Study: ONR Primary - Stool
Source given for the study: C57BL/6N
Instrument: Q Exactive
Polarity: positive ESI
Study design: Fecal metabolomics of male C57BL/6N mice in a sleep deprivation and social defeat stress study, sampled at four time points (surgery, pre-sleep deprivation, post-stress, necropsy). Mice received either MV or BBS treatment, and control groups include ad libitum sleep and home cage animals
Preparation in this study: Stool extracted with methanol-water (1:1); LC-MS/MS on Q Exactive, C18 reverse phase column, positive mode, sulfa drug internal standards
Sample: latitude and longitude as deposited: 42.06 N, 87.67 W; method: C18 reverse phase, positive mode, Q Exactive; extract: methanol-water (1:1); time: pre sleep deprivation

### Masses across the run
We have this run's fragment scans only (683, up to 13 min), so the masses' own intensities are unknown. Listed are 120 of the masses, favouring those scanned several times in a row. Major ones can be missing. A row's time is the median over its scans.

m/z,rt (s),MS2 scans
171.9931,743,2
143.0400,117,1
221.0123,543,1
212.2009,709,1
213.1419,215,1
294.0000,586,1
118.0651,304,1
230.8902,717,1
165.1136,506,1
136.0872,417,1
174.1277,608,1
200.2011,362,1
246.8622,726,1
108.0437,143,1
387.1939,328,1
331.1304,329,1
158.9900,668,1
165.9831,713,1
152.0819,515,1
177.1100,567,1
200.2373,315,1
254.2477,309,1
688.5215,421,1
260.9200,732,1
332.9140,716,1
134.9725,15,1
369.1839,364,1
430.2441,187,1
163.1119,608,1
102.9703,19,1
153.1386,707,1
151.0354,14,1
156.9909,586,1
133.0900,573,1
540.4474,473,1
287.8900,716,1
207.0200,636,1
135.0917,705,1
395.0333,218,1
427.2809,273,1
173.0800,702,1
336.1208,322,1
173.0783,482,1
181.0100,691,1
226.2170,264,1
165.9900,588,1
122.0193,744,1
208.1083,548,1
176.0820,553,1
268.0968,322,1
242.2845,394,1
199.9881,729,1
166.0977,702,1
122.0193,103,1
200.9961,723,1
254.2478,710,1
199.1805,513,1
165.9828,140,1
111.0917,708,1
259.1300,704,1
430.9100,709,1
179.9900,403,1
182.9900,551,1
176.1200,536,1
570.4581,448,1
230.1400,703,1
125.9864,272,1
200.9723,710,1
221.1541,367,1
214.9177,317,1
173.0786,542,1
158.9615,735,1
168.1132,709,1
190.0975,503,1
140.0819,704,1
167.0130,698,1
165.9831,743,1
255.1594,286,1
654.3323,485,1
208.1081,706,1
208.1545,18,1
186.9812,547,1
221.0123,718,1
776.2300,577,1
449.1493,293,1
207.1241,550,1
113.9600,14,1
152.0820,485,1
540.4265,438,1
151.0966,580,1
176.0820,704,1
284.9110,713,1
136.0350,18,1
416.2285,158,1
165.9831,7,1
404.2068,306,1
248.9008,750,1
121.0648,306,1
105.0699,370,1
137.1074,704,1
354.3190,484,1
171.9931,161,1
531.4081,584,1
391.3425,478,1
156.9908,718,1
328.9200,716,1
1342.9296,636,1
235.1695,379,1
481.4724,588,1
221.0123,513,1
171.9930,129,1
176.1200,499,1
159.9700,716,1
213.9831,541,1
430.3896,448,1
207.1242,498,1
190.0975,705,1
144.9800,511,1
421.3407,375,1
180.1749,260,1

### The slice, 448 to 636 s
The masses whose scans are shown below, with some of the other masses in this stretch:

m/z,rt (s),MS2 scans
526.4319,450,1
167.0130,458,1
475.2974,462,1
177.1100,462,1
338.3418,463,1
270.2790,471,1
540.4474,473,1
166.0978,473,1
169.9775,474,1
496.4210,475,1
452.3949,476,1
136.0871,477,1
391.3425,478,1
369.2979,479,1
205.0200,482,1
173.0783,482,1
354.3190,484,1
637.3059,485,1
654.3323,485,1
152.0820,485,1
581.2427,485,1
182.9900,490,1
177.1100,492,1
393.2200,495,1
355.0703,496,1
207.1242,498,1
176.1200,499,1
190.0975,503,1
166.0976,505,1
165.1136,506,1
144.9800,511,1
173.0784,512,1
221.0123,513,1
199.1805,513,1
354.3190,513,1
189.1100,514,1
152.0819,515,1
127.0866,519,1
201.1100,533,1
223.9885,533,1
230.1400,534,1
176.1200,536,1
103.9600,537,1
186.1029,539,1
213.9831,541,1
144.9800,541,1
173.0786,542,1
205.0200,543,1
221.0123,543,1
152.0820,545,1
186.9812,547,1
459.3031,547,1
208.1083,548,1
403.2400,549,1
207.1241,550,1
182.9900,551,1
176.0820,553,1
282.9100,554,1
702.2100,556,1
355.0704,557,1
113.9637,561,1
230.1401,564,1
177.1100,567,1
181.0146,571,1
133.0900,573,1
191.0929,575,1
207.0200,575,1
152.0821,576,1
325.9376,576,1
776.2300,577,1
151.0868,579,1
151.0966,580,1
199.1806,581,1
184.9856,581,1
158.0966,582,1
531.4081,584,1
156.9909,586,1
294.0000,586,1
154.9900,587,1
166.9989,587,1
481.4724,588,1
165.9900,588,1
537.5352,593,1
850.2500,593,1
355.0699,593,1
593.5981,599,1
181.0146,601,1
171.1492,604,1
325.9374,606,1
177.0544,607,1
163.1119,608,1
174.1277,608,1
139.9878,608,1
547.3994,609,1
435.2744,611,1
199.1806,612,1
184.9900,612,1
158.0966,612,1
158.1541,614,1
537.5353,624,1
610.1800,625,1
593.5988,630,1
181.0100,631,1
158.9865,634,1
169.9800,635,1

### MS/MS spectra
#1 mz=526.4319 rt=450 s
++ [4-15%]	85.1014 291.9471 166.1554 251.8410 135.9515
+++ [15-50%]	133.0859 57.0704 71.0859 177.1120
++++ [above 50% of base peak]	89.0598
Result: Tentatively CCCCCCCCCCCCCOCCOCCOCCOCCOCCOCCOCCO or a related isomer (C27H56O8, [M+NH4]+). Estimated probability 0.68. Likely class: Organooxygen compounds.
Peak assignments: 57.0704 = C4H9+ | 71.0859 = C5H11+ | 85.1014 = C6H13+

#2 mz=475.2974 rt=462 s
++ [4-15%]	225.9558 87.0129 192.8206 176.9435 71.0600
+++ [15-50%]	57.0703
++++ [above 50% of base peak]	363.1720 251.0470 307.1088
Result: Tentatively bis(2,4-ditert-butylphenyl) hydrogen phosphate, CC(C)(C)c1ccc(OP(=O)(O)Oc2ccc(C(C)(C)C)cc2C(C)(C)C)c(C(C)(C)C)c1 (C28H43O4P, [M+H]+). Estimated probability 0.56. Likely class: Organic phosphoric acids and derivatives.
Peak assignments: 57.0703 = C4H9+ | 251.0470 = C12H12O4P+ | 307.1088 = C16H20O4P+ | 363.1720 = C20H28O4P+
Chance of each structure for C28H43O4P [M+H]+: bis(2,4-ditert-butylphenyl) hydrogen phosphate, CC(C)(C)c1ccc(OP(=O)(O)Oc2ccc(C(C)(C)C)cc2C(C)(C)C)c(C(C)(C)C)c1: 56% | something else: 44%

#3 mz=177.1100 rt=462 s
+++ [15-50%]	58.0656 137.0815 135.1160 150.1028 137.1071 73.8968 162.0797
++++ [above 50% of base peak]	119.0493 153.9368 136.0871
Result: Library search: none. Formula: undetermined.

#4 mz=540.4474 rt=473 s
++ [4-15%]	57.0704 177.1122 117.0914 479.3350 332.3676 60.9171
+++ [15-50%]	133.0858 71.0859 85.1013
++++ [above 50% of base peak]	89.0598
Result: Tentatively CCCCCCCCCCCCCCOCCOCCOCCOCCOCCOCCOCCO or a related isomer (C28H58O8, [M+NH4]+). Estimated probability 0.61. Likely class: Organooxygen compounds.
Peak assignments: 57.0704 = C4H9+ | 71.0859 = C5H11+ | 85.1013 = C6H13+ | 117.0914 = C6H13O2+

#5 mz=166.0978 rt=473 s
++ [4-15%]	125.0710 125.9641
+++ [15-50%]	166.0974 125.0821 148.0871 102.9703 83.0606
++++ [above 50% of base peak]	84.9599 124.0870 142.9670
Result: Likely formula C8H11N3O ([M+H]+, ion C8H12N3O+).

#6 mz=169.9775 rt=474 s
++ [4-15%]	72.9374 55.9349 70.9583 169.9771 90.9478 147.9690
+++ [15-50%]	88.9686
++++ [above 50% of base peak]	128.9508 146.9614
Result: Reads as inorganic or metal-containing ion. Estimated probability 0.80.

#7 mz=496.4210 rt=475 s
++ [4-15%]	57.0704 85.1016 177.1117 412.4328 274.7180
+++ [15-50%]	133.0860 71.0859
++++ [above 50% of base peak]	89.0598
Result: Tentatively 3,6,9,12,15,18-Hexaoxadotriacontan-1-ol, CCCCCCCCCCCCCCOCCOCCOCCOCCOCCOCCO or a related isomer (C26H54O7, [M+NH4]+). Estimated probability 0.58. Likely class: Organooxygen compounds.
Peak assignments: 57.0704 = C4H9+ | 71.0859 = C5H11+ | 85.1016 = C6H13+

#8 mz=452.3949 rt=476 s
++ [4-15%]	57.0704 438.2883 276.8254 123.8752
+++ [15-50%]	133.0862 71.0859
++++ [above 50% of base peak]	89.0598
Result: Tentatively CCCCCCCCCCCCCCOCCOCCOCCOCCOCCO or a related isomer (C24H50O6, [M+NH4]+). Estimated probability 0.50. Likely class: Organooxygen compounds.
Peak assignments: 57.0704 = C4H9+ | 71.0859 = C5H11+

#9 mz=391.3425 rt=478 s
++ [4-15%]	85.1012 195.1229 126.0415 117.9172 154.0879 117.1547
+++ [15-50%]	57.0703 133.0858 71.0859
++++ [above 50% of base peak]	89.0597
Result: Tentatively 2-[2-[2-(2-tetradecoxyethoxy)ethoxy]ethoxy]ethanol, CCCCCCCCCCCCCCOCCOCCOCCOCCO or a related isomer (C22H46O5, [M+H]+). Estimated probability 0.64. Likely class: Organooxygen compounds.
Peak assignments: 57.0703 = C4H9+ | 71.0859 = C5H11+ | 85.1012 = C6H13+ | 195.1229 = C8H19O5+

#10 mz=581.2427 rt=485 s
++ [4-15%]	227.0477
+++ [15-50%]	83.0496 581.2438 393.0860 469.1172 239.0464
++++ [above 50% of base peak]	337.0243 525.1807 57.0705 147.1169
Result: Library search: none. Ranked ion formulas (unconfirmed): C23H42NaO15+ 0.34. Losses from the precursor: C4H8 to 525.1807.

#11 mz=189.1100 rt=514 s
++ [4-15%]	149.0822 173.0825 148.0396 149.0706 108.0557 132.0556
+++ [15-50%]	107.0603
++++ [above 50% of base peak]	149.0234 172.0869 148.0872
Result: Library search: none. Formula: undetermined.

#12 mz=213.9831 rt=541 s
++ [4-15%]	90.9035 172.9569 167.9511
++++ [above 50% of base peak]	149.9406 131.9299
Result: Reads as inorganic or metal-containing ion. Estimated probability 0.80.

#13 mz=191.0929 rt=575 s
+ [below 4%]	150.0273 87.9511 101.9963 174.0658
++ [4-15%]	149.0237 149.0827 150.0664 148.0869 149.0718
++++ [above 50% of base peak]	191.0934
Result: Composition C9H11N4O+; not identified further. A better scan would help confirm this. Estimated probability 0.98.
Peak assignments: 148.0869 = C8H10N3+ (HNCO lost) | 149.0718 = C8H9N2O+ (CH2N2 lost) | 149.0827 = C7H9N4+ (C2H2O lost) | 150.0664 = C7H8N3O+ (C2H3N lost) | 174.0658 = C9H8N3O+ (NH3 lost) | 191.0934 = C9H11N4O+ precursor

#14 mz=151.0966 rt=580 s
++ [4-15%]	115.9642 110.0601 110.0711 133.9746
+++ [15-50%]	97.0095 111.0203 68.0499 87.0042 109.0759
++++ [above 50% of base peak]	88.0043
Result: Composition C6H15O4+; not identified further. Some main peaks are unassigned, so the spectrum may be mixed.

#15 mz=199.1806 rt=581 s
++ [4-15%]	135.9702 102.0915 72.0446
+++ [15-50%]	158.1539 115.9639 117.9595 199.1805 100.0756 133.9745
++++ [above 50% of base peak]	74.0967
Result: Best ion formula, uncertain: C11H23N2O+. Estimated probability 0.77. Likely class: Organic carbonic acids and derivatives.
Peak assignments: 72.0446 = C3H6NO+ | 74.0967 = C4H12N+ | 100.0756 = C5H10NO+ (C6H13N lost) | 102.0915 = C5H12NO+ (C6H11N lost) | 158.1539 = C9H20NO+ (C2H3N lost) | 199.1805 = C11H23N2O+ precursor

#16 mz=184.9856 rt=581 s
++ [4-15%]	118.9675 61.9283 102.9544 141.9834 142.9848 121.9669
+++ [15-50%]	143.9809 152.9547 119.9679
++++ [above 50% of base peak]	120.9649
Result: Reads as inorganic or metal-containing ion. Estimated probability 0.80.

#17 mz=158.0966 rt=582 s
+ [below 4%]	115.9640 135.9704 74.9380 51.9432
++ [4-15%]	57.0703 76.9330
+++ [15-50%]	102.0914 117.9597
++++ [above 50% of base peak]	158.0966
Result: Reads as inorganic or metal-containing ion. A better scan would help confirm this. Estimated probability 0.78.

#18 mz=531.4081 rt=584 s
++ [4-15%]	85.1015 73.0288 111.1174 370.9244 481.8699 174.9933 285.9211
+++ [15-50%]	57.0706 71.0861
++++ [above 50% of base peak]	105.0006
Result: [M+H]+ of C30H58O5S; probably CCCCCCCCCCCCOC(=O)CCSCCC(=O)OCCCCCCC(O)CCCCC or a near isomer. Estimated probability 0.84. Likely class: Carboxylic acids and derivatives.
Peak assignments: 57.0706 = C4H9+ | 71.0861 = C5H11+ | 73.0288 = C3H5O2+ | 85.1015 = C6H13+ | 105.0006 = C3H5O2S+ | 111.1174 = C8H15+

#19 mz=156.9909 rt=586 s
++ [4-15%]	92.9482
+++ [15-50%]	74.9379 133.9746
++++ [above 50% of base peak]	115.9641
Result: Reads as inorganic or metal-containing ion. Estimated probability 0.80.

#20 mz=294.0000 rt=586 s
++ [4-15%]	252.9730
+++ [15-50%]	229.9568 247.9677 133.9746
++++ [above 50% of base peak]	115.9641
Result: Reads as inorganic or metal-containing ion. Estimated probability 0.80.

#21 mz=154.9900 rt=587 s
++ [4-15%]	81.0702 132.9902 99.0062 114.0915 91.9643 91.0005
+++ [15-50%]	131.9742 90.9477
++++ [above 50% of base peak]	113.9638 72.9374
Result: Reads as inorganic or metal-containing ion. Estimated probability 0.80.

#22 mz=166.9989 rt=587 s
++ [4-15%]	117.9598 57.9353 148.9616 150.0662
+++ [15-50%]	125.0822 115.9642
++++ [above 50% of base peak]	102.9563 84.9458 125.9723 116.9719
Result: Reads as inorganic or metal-containing ion. Estimated probability 0.80.

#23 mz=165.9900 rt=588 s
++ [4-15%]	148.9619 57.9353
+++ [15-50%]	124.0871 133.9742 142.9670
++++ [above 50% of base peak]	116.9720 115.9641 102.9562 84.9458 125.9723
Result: Reads as inorganic or metal-containing ion. Estimated probability 0.80.

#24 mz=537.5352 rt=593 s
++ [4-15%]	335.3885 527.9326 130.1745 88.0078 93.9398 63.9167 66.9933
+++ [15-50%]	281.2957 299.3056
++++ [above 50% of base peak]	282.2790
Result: [M+H]+ of C34H68N2O2; probably N-[2-(hexadecanoylamino)ethyl]hexadecanamide, CCCCCCCCCCCCCCCC(=O)NCCNC(=O)CCCCCCCCCCCCCCC or a near isomer. Estimated probability 0.71. Likely class: Fatty Acyls.
Peak assignments: 281.2957 = C18H37N2+ | 282.2790 = C18H36NO+ | 299.3056 = C18H39N2O+

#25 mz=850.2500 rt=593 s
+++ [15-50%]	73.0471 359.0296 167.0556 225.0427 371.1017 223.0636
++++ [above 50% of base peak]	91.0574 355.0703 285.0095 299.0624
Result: Reads as siloxane background ion. Estimated probability 0.95.

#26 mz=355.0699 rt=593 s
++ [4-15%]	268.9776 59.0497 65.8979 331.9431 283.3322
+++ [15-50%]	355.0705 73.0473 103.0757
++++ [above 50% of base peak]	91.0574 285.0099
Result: Reads as siloxane background ion. Estimated probability 0.95.

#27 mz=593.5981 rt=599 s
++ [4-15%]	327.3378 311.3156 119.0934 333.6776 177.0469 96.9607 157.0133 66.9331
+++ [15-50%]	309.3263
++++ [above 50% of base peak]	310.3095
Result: [M+H]+ of C38H76N2O2; probably CCCCCCCCCCCCCCCCCC(=O)NCCNC(=O)CCCCCCCCCCCCCCCCC or a near isomer. Estimated probability 0.74. Likely class: Fatty Acyls.
Peak assignments: 309.3263 = C20H41N2+ | 310.3095 = C20H40NO+ | 327.3378 = C20H43N2O+

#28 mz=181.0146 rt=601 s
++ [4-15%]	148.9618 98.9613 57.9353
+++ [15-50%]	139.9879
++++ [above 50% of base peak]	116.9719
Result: Reads as inorganic or metal-containing ion. Estimated probability 0.80.

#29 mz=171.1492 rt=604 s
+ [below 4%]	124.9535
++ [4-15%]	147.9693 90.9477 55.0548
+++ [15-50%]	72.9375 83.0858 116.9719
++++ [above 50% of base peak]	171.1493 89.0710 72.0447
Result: Tentatively 3-Cyclohexyl-1,1-dimethylurea, CN(C)C(=O)NC1CCCCC1 (C9H18N2O, [M+H]+). Estimated probability 0.58.
Peak assignments: 55.0548 = C4H7+ | 72.0447 = C3H6NO+ (C6H13N lost) | 83.0858 = C6H11+ (C3H8N2O lost) | 89.0710 = C3H9N2O+ (C6H10 lost) | 171.1493 = C9H19N2O+ precursor
Chance of each structure for C9H18N2O [M+H]+: 3-Cyclohexyl-1,1-dimethylurea, CN(C)C(=O)NC1CCCCC1: 58% | something else: 42%

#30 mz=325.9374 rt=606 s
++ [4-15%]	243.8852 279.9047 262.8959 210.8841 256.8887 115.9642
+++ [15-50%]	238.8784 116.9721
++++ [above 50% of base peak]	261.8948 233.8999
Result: Reads as inorganic or metal-containing ion. Estimated probability 0.80.

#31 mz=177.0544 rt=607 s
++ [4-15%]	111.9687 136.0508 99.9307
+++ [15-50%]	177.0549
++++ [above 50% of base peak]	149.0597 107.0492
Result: Likely formula C10H8O3 ([M+H]+, ion C10H9O3+). Estimated probability 0.70.
Peak assignments: 107.0492 = C7H7O+ (C3H2O2 lost) | 149.0597 = C9H9O2+ (CO lost) | 177.0549 = C10H9O3+ precursor
Chance of each structure for C10H8O3 [M+H]+: 5-methoxyindene-1,3-dione, COc1ccc2c(c1)C(=O)CC2=O: 8% | 4H-chromen-7-yl formate, O=COc1ccc2c(c1)OC=CC2: 5% | [4-(3-oxoprop-1-enyl)phenyl] formate, O=CC=Cc1ccc(OC=O)cc1: 4% | something else: 83%

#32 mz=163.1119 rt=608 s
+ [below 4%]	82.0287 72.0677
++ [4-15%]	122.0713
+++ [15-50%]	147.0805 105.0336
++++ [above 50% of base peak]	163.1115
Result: Likely formula C11H14O ([M+H]+, ion C11H15O+). Estimated probability 0.86.
Peak assignments: 105.0336 = C7H5O+ (C4H10 lost) | 147.0805 = C10H11O+ (CH4 lost) | 163.1115 = C11H15O+ precursor
Chance of each structure for C11H14O [M+H]+: 4'-Isopropylacetophenone, CC(=O)c1ccc(C(C)C)cc1: 44% | 1-(4-propylphenyl)ethanone, CCCc1ccc(C(C)=O)cc1: 13% | something else: 43%

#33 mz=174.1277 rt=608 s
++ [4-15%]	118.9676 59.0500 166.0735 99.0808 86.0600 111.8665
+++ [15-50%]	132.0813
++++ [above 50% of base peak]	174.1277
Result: Likely formula C12H15N ([M+H]+, ion C12H16N+).

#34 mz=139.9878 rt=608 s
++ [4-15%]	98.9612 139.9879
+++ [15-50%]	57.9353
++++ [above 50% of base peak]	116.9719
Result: Reads as inorganic or metal-containing ion. Estimated probability 0.80.

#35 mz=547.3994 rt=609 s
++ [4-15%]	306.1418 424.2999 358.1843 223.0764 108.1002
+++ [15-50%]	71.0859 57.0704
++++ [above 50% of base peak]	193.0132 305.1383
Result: Likely formula C33H54O6 ([M+H]+, ion C33H55O6+). Estimated probability 0.99. Likely class: Benzene and substituted derivatives.
Peak assignments: 57.0704 = C4H9+ | 71.0859 = C5H11+ | 193.0132 = C9H5O5+ | 305.1383 = C17H21O5+

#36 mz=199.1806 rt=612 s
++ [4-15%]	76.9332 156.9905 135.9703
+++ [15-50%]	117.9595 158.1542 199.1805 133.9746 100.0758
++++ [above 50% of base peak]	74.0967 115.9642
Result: Best ion formula, uncertain: C11H23N2O+. Estimated probability 0.77. Likely class: Organic carbonic acids and derivatives.
Peak assignments: 74.0967 = C4H12N+ | 100.0758 = C5H10NO+ (C6H13N lost) | 158.1542 = C9H20NO+ (C2H3N lost) | 199.1805 = C11H23N2O+ precursor

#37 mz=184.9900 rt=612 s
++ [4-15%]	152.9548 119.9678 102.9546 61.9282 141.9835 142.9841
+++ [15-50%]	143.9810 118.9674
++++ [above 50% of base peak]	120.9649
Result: Reads as inorganic or metal-containing ion. Estimated probability 0.80.

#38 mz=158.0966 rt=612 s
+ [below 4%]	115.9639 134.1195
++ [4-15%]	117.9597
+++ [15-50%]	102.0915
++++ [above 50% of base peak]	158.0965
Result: Reads as inorganic or metal-containing ion. A better scan would help confirm this. Estimated probability 0.78.

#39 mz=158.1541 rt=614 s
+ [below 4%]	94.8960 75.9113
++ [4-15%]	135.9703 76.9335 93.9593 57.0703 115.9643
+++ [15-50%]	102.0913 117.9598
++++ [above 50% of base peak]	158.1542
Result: Likely formula C9H19NO ([M+H]+, ion C9H20NO+).

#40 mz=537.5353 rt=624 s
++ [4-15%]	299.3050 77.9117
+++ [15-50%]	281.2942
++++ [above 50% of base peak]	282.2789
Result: [M+H]+ of C34H68N2O2; probably N-[2-(hexadecanoylamino)ethyl]hexadecanamide, CCCCCCCCCCCCCCCC(=O)NCCNC(=O)CCCCCCCCCCCCCCC or a near isomer. Estimated probability 0.73. Likely class: Fatty Acyls.
Peak assignments: 281.2942 = C18H37N2+ | 282.2789 = C18H36NO+ | 299.3050 = C18H39N2O+

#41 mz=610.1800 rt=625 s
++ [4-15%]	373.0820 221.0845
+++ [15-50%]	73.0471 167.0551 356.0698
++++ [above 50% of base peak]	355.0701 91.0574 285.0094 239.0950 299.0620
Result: Reads as siloxane background ion. Estimated probability 0.95.

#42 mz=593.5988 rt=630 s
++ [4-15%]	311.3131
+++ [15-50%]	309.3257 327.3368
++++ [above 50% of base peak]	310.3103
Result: [M+H]+ of C38H76N2O2; probably CCCCCCCCCCCCCCCCCC(=O)NCCNC(=O)CCCCCCCCCCCCCCCCC or a near isomer. Estimated probability 0.75. Likely class: Fatty Acyls.
Peak assignments: 309.3257 = C20H41N2+ | 310.3103 = C20H40NO+ | 327.3368 = C20H43N2O+

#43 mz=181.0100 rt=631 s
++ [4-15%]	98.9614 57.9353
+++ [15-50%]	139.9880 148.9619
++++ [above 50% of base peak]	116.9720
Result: Reads as inorganic or metal-containing ion. Estimated probability 0.80.

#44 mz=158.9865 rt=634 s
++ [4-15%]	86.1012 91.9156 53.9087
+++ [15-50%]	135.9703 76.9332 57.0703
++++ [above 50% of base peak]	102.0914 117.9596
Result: Reads as inorganic or metal-containing ion. Estimated probability 0.80.

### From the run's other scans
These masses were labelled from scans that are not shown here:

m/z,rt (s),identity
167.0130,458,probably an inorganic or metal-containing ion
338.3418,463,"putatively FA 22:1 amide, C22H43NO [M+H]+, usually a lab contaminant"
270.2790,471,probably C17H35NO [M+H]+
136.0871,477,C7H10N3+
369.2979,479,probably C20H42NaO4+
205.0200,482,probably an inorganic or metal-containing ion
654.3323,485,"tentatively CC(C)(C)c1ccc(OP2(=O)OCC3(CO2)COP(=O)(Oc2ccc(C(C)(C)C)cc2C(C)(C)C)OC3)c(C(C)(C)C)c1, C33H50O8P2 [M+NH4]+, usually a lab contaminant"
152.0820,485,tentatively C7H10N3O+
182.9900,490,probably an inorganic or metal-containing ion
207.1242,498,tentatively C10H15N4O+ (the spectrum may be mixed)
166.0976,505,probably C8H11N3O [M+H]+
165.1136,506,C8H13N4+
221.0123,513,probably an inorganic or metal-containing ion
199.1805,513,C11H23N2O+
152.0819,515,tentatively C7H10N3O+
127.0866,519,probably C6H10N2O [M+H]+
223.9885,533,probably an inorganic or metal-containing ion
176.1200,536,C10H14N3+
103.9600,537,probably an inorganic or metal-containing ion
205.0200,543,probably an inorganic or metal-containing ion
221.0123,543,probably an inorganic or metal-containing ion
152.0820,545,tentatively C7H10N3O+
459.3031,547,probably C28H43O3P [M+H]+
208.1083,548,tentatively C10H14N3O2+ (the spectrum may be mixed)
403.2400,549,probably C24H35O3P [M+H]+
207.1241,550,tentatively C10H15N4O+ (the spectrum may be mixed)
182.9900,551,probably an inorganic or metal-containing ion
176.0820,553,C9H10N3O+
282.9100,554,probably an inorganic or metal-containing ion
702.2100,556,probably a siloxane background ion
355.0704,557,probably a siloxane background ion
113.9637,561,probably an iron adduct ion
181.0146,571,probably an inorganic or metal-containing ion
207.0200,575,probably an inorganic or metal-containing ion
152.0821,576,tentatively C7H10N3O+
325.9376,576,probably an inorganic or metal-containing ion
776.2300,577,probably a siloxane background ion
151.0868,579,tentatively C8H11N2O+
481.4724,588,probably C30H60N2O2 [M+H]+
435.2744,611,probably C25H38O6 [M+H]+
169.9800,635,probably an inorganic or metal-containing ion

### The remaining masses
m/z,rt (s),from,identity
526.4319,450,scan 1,"tentatively CCCCCCCCCCCCCOCCOCCOCCOCCOCCOCCOCCO or an isomer, C27H56O8 [M+NH4]+, usually a lab contaminant"
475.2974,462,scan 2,"tentatively bis(2,4-ditert-butylphenyl) hydrogen phosphate, C28H43O4P [M+H]+, usually a lab contaminant"
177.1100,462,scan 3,unknown
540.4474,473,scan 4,"tentatively CCCCCCCCCCCCCCOCCOCCOCCOCCOCCOCCOCCO or an isomer, C28H58O8 [M+NH4]+, usually a lab contaminant"
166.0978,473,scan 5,probably C8H11N3O [M+H]+
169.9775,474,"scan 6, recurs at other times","probably an inorganic or metal-containing ion (perhaps background, or a peak's tail)"
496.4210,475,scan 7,"tentatively 3,6,9,12,15,18-Hexaoxadotriacontan-1-ol or an isomer, C26H54O7 [M+NH4]+, usually a lab contaminant"
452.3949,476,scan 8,"tentatively CCCCCCCCCCCCCCOCCOCCOCCOCCOCCO or an isomer, C24H50O6 [M+NH4]+, usually a lab contaminant"
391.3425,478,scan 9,"tentatively 2-[2-[2-(2-tetradecoxyethoxy)ethoxy]ethoxy]ethanol or an isomer, C22H46O5 [M+H]+, usually a lab contaminant"
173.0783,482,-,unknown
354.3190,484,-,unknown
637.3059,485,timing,"probably [M+H]+ of the molecule that gives 654.3323 (C33H50O8P2), usually a lab contaminant"
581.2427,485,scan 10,unknown
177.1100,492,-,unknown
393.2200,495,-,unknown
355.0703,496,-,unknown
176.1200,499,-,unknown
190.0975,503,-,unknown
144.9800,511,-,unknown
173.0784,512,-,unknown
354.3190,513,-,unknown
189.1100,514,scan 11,unknown
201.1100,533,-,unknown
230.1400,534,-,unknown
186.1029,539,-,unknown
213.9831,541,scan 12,probably an inorganic or metal-containing ion
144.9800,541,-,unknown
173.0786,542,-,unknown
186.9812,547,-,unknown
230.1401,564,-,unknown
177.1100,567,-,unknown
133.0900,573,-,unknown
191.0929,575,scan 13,probably C9H11N4O+
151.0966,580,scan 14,probably C6H15O4+ (the spectrum may be mixed)
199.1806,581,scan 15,tentatively C11H23N2O+
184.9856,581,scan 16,probably an inorganic or metal-containing ion
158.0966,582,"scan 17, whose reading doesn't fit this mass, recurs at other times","unknown (perhaps background, or a peak's tail)"
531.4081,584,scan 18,"likely CCCCCCCCCCCCOC(=O)CCSCCC(=O)OCCCCCCC(O)CCCCC or an isomer, C30H58O5S [M+H]+, usually a lab contaminant"
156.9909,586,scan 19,probably an inorganic or metal-containing ion
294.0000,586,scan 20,probably an inorganic or metal-containing ion
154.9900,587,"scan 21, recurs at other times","probably an inorganic or metal-containing ion (perhaps background, or a peak's tail)"
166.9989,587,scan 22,probably an inorganic or metal-containing ion
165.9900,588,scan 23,probably an inorganic or metal-containing ion
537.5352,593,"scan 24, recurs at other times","likely N-[2-(hexadecanoylamino)ethyl]hexadecanamide or an isomer, C34H68N2O2 [M+H]+, usually a lab contaminant (perhaps background, or a peak's tail)"
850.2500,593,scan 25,probably a siloxane background ion
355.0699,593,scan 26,probably a siloxane background ion
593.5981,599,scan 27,"likely CCCCCCCCCCCCCCCCCC(=O)NCCNC(=O)CCCCCCCCCCCCCCCCC or an isomer, C38H76N2O2 [M+H]+, usually a lab contaminant"
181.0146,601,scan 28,probably an inorganic or metal-containing ion
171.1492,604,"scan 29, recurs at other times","tentatively 3-Cyclohexyl-1,1-dimethylurea, C9H18N2O [M+H]+ (perhaps background, or a peak's tail)"
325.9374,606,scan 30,probably an inorganic or metal-containing ion
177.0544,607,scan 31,probably C10H8O3 [M+H]+
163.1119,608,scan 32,probably C11H14O [M+H]+
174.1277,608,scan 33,probably C12H15N [M+H]+
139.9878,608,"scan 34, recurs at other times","probably an inorganic or metal-containing ion (perhaps background, or a peak's tail)"
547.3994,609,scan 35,probably C33H54O6 [M+H]+
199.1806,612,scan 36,tentatively C11H23N2O+
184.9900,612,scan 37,probably an inorganic or metal-containing ion
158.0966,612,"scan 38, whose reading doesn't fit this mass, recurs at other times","unknown (perhaps background, or a peak's tail)"
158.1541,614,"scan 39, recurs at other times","probably C9H19NO [M+H]+ (perhaps background, or a peak's tail)"
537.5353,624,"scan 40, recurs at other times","likely N-[2-(hexadecanoylamino)ethyl]hexadecanamide or an isomer, C34H68N2O2 [M+H]+, usually a lab contaminant (perhaps background, or a peak's tail)"
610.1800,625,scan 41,probably a siloxane background ion
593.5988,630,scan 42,"likely CCCCCCCCCCCCCCCCCC(=O)NCCNC(=O)CCCCCCCCCCCCCCCCC or an isomer, C38H76N2O2 [M+H]+, usually a lab contaminant"
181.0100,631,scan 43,probably an inorganic or metal-containing ion
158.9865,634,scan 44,probably an inorganic or metal-containing ion

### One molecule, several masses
- At 485 s, 2 masses probably come from one molecule, tentatively CC(C)(C)c1ccc(OP2(=O)OCC3(CO2)COP(=O)(Oc2ccc(C(C)(C)C)cc2C(C)(C)C)OC3)c(C(C)(C)C)c1 (C33H50O8P2), usually a lab contaminant: 654.3323 [M+NH4]+ and 637.3059 [M+H]+.